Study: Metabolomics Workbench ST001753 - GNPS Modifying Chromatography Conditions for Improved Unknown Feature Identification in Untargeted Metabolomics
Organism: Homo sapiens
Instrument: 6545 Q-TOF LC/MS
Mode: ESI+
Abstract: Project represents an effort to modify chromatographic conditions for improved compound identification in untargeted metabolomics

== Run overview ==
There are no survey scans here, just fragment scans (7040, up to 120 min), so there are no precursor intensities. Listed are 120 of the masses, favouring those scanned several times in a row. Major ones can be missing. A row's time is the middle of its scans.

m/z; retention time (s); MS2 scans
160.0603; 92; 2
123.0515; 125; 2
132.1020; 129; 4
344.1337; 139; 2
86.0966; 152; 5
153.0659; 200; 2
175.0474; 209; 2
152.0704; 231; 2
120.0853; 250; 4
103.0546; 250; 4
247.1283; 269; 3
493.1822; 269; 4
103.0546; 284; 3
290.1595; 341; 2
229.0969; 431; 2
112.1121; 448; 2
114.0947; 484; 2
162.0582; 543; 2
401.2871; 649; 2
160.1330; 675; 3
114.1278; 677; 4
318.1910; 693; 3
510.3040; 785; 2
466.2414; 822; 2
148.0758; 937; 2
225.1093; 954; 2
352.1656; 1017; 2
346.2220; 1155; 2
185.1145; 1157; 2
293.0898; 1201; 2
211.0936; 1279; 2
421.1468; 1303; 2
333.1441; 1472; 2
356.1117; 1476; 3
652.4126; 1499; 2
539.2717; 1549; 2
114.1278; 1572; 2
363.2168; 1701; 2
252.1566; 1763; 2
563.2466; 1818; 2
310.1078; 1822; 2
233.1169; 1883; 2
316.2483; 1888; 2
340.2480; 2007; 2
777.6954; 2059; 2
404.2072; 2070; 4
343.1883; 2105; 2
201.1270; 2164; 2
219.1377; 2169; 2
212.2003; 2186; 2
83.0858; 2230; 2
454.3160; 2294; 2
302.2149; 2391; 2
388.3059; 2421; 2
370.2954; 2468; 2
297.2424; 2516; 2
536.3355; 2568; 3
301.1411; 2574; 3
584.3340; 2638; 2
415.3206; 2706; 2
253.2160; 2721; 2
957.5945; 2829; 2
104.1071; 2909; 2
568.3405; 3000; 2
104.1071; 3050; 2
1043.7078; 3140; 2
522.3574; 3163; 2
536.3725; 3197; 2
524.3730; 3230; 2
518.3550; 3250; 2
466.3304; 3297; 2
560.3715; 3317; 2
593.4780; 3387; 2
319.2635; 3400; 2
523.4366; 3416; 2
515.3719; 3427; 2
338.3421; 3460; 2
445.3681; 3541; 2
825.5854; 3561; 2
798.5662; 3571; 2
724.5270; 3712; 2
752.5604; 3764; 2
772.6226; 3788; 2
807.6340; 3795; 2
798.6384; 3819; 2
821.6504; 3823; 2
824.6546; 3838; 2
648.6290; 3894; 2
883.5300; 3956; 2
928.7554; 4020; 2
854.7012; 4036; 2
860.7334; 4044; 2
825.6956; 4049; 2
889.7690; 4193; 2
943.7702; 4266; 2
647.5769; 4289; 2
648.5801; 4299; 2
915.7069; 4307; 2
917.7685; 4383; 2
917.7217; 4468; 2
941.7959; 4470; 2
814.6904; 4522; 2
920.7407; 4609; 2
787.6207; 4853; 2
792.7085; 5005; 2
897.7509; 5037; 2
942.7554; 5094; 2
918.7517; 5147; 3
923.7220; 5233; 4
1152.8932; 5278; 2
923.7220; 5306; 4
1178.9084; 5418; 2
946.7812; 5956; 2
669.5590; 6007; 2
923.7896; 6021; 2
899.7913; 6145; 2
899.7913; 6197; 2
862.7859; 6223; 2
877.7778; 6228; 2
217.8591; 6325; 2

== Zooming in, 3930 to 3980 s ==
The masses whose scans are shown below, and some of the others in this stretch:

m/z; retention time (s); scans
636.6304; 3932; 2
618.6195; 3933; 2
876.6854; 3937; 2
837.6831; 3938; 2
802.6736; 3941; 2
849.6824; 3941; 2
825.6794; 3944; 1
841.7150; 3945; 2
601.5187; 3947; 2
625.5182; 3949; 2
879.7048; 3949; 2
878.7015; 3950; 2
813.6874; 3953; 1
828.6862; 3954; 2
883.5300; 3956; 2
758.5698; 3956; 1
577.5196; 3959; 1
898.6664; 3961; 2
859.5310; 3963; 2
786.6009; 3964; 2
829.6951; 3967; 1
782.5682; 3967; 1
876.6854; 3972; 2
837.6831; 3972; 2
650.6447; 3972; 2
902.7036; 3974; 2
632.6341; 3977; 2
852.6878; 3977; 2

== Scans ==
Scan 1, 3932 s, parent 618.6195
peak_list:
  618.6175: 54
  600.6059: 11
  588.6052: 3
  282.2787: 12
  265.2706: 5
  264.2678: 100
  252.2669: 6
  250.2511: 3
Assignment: Fragments: 600.6059 C41H78NO+, 282.2787 C18H36NO+, 264.2678 C18H34N+, 252.2669 C17H34N+. Ion formula C41H80NO2+; adduct and structure open.

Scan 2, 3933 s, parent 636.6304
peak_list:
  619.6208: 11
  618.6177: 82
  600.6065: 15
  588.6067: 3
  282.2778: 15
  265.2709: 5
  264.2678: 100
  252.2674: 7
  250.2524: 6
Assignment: Assigned ions: 618.6177 C41H80NO2+, 600.6065 C41H78NO+, 264.2678 C18H34N+. Level 3: Cer 18:1;O2/23:0 | C41H81NO3 | [M+H]+.

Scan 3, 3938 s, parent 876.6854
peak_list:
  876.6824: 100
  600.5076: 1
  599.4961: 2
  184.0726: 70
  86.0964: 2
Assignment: [M+H]+ of PC O-44:6, C52H94NO7P (rule-based lipid annotation).

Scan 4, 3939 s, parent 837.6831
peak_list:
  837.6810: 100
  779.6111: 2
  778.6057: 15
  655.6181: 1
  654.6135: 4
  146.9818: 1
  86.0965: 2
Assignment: Assigned ions: 778.6057 C44H86NNaO6P+, 654.6135 C42H81NNaO2+, 146.9818 C2H5NaO4P+, 86.0965 C5H12N+. Ion C47H95N2NaO6P+, likely [M+Na]+ of C47H95N2O6P; structure open.

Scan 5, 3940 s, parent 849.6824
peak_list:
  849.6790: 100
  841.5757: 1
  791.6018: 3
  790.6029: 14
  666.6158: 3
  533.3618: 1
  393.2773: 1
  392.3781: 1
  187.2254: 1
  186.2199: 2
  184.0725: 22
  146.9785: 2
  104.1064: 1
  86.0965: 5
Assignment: Peaks explained: 790.6029 C45H86NNaO6P+, 86.0965 C5H12N+. Tentative composition C48H95N2NaO6P+.

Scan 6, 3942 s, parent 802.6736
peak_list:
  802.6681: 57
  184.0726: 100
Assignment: Probably PC O-38:1, C46H92NO7P, as [M+H]+.

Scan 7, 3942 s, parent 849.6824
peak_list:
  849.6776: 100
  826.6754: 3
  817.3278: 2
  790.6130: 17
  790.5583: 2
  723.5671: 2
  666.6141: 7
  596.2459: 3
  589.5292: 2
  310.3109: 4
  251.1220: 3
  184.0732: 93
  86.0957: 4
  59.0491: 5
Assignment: Tentative composition C48H95N2NaO6P+.

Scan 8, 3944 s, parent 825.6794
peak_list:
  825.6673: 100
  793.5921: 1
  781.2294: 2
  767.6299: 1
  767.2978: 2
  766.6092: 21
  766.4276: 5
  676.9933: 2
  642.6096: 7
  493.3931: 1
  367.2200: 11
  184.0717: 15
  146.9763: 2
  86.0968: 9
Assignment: Peaks explained: 766.6092 C43H86NNaO6P+, 86.0968 C5H12N+. Probably SM 41:0;O2, C46H95N2O6P, as [M+Na]+.

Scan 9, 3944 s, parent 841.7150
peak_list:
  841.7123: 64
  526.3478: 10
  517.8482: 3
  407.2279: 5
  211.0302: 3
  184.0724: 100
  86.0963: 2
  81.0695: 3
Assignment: Fragment formulas: 407.2279 C18H36N2O6P+, 184.0724 C5H15NO4P+. Lipid: SM 44:2;O2 (C49H97N2O6P, [M+H]+).

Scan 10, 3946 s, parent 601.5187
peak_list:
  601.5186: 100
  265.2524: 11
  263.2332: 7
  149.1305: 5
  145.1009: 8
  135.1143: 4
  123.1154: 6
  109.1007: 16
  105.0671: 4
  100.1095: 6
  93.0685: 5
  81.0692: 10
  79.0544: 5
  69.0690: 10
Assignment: Fragments: 265.2524 C18H33O+, 109.1007 C8H13+. Tentative composition C39H69O4+.

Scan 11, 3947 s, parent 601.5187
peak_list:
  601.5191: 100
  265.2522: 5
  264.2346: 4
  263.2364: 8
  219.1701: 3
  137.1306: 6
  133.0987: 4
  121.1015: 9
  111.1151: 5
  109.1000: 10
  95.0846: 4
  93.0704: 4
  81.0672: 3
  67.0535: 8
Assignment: Tentative composition C39H69O4+. A better scan would help confirm this.

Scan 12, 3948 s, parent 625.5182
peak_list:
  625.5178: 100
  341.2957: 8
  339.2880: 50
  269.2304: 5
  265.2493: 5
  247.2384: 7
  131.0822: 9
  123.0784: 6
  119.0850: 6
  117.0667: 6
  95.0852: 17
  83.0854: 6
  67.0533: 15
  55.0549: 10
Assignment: Peaks explained: 339.2880 C21H39O3+, 95.0852 C7H11+, 67.0533 C5H7+. Tentative composition C41H69O4+. Class: Glycerolipids.

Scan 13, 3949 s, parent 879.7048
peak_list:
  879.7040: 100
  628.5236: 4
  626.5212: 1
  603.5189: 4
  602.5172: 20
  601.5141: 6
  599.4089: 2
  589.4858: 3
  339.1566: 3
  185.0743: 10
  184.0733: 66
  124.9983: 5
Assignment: Probably PC O-44:5, C52H96NO7P, as [M+H]+. The selected precursor is its M+1 isotope peak.

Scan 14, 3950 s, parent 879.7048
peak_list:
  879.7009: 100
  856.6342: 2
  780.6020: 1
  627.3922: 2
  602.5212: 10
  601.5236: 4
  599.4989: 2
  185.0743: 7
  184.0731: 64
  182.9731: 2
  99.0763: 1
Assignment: [M+H]+ of PC O-44:5, C52H96NO7P. The selected precursor is its M+1 isotope peak.

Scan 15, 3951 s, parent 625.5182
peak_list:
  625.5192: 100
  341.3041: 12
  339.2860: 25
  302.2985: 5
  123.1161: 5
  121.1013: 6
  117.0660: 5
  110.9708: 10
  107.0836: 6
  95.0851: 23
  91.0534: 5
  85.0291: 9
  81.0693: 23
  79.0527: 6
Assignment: Tentative composition C41H69O4+.

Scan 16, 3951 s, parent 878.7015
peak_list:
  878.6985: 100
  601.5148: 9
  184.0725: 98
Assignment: Fragment formulas: 601.5148 C39H69O4+, 184.0725 C5H15NO4P+. ether phosphatidylcholine; PC O-44:5; C52H96NO7P; [M+H]+.

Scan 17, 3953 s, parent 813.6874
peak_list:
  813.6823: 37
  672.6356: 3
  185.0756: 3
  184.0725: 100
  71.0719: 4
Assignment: SM 42:2;O2, C47H93N2O6P, [M+H]+; sphingomyelin by its class-specific fragments.

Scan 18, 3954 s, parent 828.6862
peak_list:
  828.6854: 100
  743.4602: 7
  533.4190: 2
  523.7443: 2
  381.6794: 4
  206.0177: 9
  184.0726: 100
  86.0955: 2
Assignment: ether phosphatidylcholine; PC O-40:2; C48H94NO7P; [M+H]+.

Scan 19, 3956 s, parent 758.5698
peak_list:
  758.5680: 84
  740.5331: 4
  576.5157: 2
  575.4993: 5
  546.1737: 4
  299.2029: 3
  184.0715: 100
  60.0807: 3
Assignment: Fragments are those of a phosphatidylcholine. Mass fits PC 34:2, C42H80NO8P, as [M+H]+.

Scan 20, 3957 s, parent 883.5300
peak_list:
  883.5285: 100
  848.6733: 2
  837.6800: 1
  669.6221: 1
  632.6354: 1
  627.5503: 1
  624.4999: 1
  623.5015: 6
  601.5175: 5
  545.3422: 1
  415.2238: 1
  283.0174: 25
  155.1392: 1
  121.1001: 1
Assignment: Ion C45H81NaO13P+, likely [M+Na]+ of C45H81O13P; structure open. Class: Glycerophospholipids.

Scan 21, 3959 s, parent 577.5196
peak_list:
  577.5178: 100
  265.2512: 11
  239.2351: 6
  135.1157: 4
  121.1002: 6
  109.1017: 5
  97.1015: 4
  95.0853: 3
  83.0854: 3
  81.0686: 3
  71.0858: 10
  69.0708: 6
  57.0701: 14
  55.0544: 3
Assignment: Peaks explained: 265.2512 C18H33O+, 71.0858 C5H11+, 57.0701 C4H9+. Ion formula C37H69O4+; adduct and structure open. Class: Glycerolipids.

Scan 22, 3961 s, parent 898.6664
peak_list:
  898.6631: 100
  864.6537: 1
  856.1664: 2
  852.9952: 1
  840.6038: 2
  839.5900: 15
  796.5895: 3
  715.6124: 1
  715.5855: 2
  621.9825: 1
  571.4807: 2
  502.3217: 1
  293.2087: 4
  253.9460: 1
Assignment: Precursor loses C3H9N to 839.5900. Fragment formulas: 839.5900 C49H85NaO7P+, 571.4807 C32H69NaO4P+, 293.2087 C16H30NaO3+. Tentative composition C52H94NNaO7P+.

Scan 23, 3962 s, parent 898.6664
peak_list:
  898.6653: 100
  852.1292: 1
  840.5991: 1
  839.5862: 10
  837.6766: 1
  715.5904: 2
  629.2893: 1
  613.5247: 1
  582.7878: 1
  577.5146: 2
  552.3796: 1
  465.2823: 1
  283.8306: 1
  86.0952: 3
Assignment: Tentative composition C52H94NNaO7P+.

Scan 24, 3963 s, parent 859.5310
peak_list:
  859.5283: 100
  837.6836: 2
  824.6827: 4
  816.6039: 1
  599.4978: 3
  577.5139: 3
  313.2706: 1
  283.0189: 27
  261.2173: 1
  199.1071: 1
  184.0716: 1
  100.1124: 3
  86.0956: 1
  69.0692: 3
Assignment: Fragment formulas: 599.4978 C37H68NaO4+, 283.0189 C6H13NaO9P+. Ion C43H81NaO13P+, likely [M+Na]+ of C43H81O13P; structure open. Class: Glycerophospholipids.

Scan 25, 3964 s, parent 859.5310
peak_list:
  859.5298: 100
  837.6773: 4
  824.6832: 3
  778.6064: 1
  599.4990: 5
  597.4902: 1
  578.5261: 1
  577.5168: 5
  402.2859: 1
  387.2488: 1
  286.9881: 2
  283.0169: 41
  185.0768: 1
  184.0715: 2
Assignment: Tentative composition C43H81NaO13P+. A better scan would help confirm this.

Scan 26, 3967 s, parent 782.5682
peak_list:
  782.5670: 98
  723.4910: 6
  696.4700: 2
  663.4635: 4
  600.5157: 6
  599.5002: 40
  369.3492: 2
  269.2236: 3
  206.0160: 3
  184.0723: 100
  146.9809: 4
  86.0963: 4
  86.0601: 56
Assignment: Assigned product ions: 723.4910 C41H72O8P+, 599.5002 C39H67O4+, 184.0723 C5H15NO4P+, 86.0601 C4H8NO+. Tentative composition C44H81NO8P+. Class: Glycerophospholipids.

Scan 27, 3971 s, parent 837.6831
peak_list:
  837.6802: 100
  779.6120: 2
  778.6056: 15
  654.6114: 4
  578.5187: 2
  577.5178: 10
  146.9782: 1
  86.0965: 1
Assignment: Precursor loses C3H9N to 778.6056. Fragment formulas: 778.6056 C44H86NNaO6P+, 86.0965 C5H12N+. Ion C47H95N2NaO6P+, likely [M+Na]+ of C47H95N2O6P; structure open.

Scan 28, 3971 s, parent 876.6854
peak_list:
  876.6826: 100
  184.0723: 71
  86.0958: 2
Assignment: Ion C52H95NO7P+, likely [M+H]+ of C52H94NO7P; structure open.

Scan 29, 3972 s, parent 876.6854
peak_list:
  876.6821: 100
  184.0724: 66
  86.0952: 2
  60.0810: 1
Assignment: Ion C52H95NO7P+, likely [M+H]+ of C52H94NO7P; structure open.

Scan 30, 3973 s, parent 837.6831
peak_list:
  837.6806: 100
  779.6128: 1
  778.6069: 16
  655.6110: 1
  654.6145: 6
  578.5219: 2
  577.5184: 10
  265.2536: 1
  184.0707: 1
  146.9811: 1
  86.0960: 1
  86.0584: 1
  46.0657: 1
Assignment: Precursor loses C3H9N to 778.6069. Assigned product ions: 778.6069 C44H86NNaO6P+, 146.9811 C2H5NaO4P+, 86.0960 C5H12N+. Ion C47H95N2NaO6P+, likely [M+Na]+ of C47H95N2O6P; structure open.

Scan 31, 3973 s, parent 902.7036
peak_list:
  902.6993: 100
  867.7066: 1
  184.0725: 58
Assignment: Probably PC O-46:7, C54H96NO7P, as [M+H]+.

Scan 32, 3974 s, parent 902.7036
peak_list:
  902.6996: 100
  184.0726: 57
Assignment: Probably PC O-46:7, C54H96NO7P, as [M+H]+.

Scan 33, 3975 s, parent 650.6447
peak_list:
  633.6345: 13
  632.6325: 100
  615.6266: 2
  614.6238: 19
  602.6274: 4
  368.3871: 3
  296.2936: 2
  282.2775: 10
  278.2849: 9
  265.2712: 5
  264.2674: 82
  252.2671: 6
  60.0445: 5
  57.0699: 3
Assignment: Fragment formulas: 632.6325 C42H82NO2+, 614.6238 C42H80NO+, 282.2775 C18H36NO+, 278.2849 C19H36N+, 264.2674 C18H34N+, 252.2671 C17H34N+. Lipid: Cer 18:1;O2/24:0 (C42H83NO3, [M+H]+).

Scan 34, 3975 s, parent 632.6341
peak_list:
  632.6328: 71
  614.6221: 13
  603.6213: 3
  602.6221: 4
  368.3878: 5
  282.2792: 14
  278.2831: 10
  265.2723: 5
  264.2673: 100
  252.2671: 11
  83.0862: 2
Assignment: Appears at about the same time as scan 33, and together they fit one molecule, C42H83NO3, as [M+H]+ there and [M+H-H2O]+ here. So this ion is probably C42H82NO2+.

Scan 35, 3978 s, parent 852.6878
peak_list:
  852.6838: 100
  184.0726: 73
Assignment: Ion C50H95NO7P+, likely [M+H]+ of C50H94NO7P; structure open. Class: Glycerophospholipids.

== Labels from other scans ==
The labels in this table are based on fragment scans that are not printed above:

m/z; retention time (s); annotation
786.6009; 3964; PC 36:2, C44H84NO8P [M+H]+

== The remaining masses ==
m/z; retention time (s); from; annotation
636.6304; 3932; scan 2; Cer 18:1;O2/23:0, C41H81NO3 [M+H]+
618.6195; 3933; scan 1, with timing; probably [M+H-H2O]+ of the molecule that gives 636.6304 (Cer 18:1;O2/23:0)
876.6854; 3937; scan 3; PC O-44:6, C52H94NO7P [M+H]+
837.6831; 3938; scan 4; probably C47H95N2O6P [M+Na]+
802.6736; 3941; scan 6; likely PC O-38:1, C46H92NO7P [M+H]+
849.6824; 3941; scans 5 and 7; tentatively C48H95N2NaO6P+
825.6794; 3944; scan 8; likely SM 41:0;O2, C46H95N2O6P [M+Na]+
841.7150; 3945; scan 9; SM 44:2;O2, C49H97N2O6P [M+H]+
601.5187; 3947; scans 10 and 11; tentatively C39H69O4+
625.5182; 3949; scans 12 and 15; tentatively C41H69O4+
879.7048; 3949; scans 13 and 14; perhaps an isotope peak of C52H97NO7P+
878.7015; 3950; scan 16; PC O-44:5, C52H96NO7P [M+H]+
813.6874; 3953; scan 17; SM 42:2;O2, C47H93N2O6P [M+H]+
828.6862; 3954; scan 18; PC O-40:2, C48H94NO7P [M+H]+
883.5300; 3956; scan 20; probably C45H81O13P [M+Na]+
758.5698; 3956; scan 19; PC 34:2, C42H80NO8P [M+H]+
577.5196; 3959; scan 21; C37H69O4+
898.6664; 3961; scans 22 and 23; tentatively C52H94NNaO7P+
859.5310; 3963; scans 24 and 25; probably C43H81O13P [M+Na]+
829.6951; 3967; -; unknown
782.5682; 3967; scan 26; tentatively C44H81NO8P+
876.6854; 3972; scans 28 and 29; probably C52H94NO7P [M+H]+
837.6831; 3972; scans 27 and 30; probably C47H95N2O6P [M+Na]+
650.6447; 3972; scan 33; Cer 18:1;O2/24:0, C42H83NO3 [M+H]+
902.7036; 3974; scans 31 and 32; likely PC O-46:7, C54H96NO7P [M+H]+
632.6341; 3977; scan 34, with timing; probably [M+H-H2O]+ of the molecule that gives 650.6447 (Cer 18:1;O2/24:0)
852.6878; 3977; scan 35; probably C50H94NO7P [M+H]+

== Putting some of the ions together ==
- At 3932 s, 2 masses probably come from one molecule, Cer 18:1;O2/23:0 (C41H81NO3): 636.6304 [M+H]+ and 618.6195 [M+H-H2O]+.
- At 3972 s, 2 masses probably come from one molecule, Cer 18:1;O2/24:0 (C42H83NO3): 650.6447 [M+H]+ and 632.6341 [M+H-H2O]+.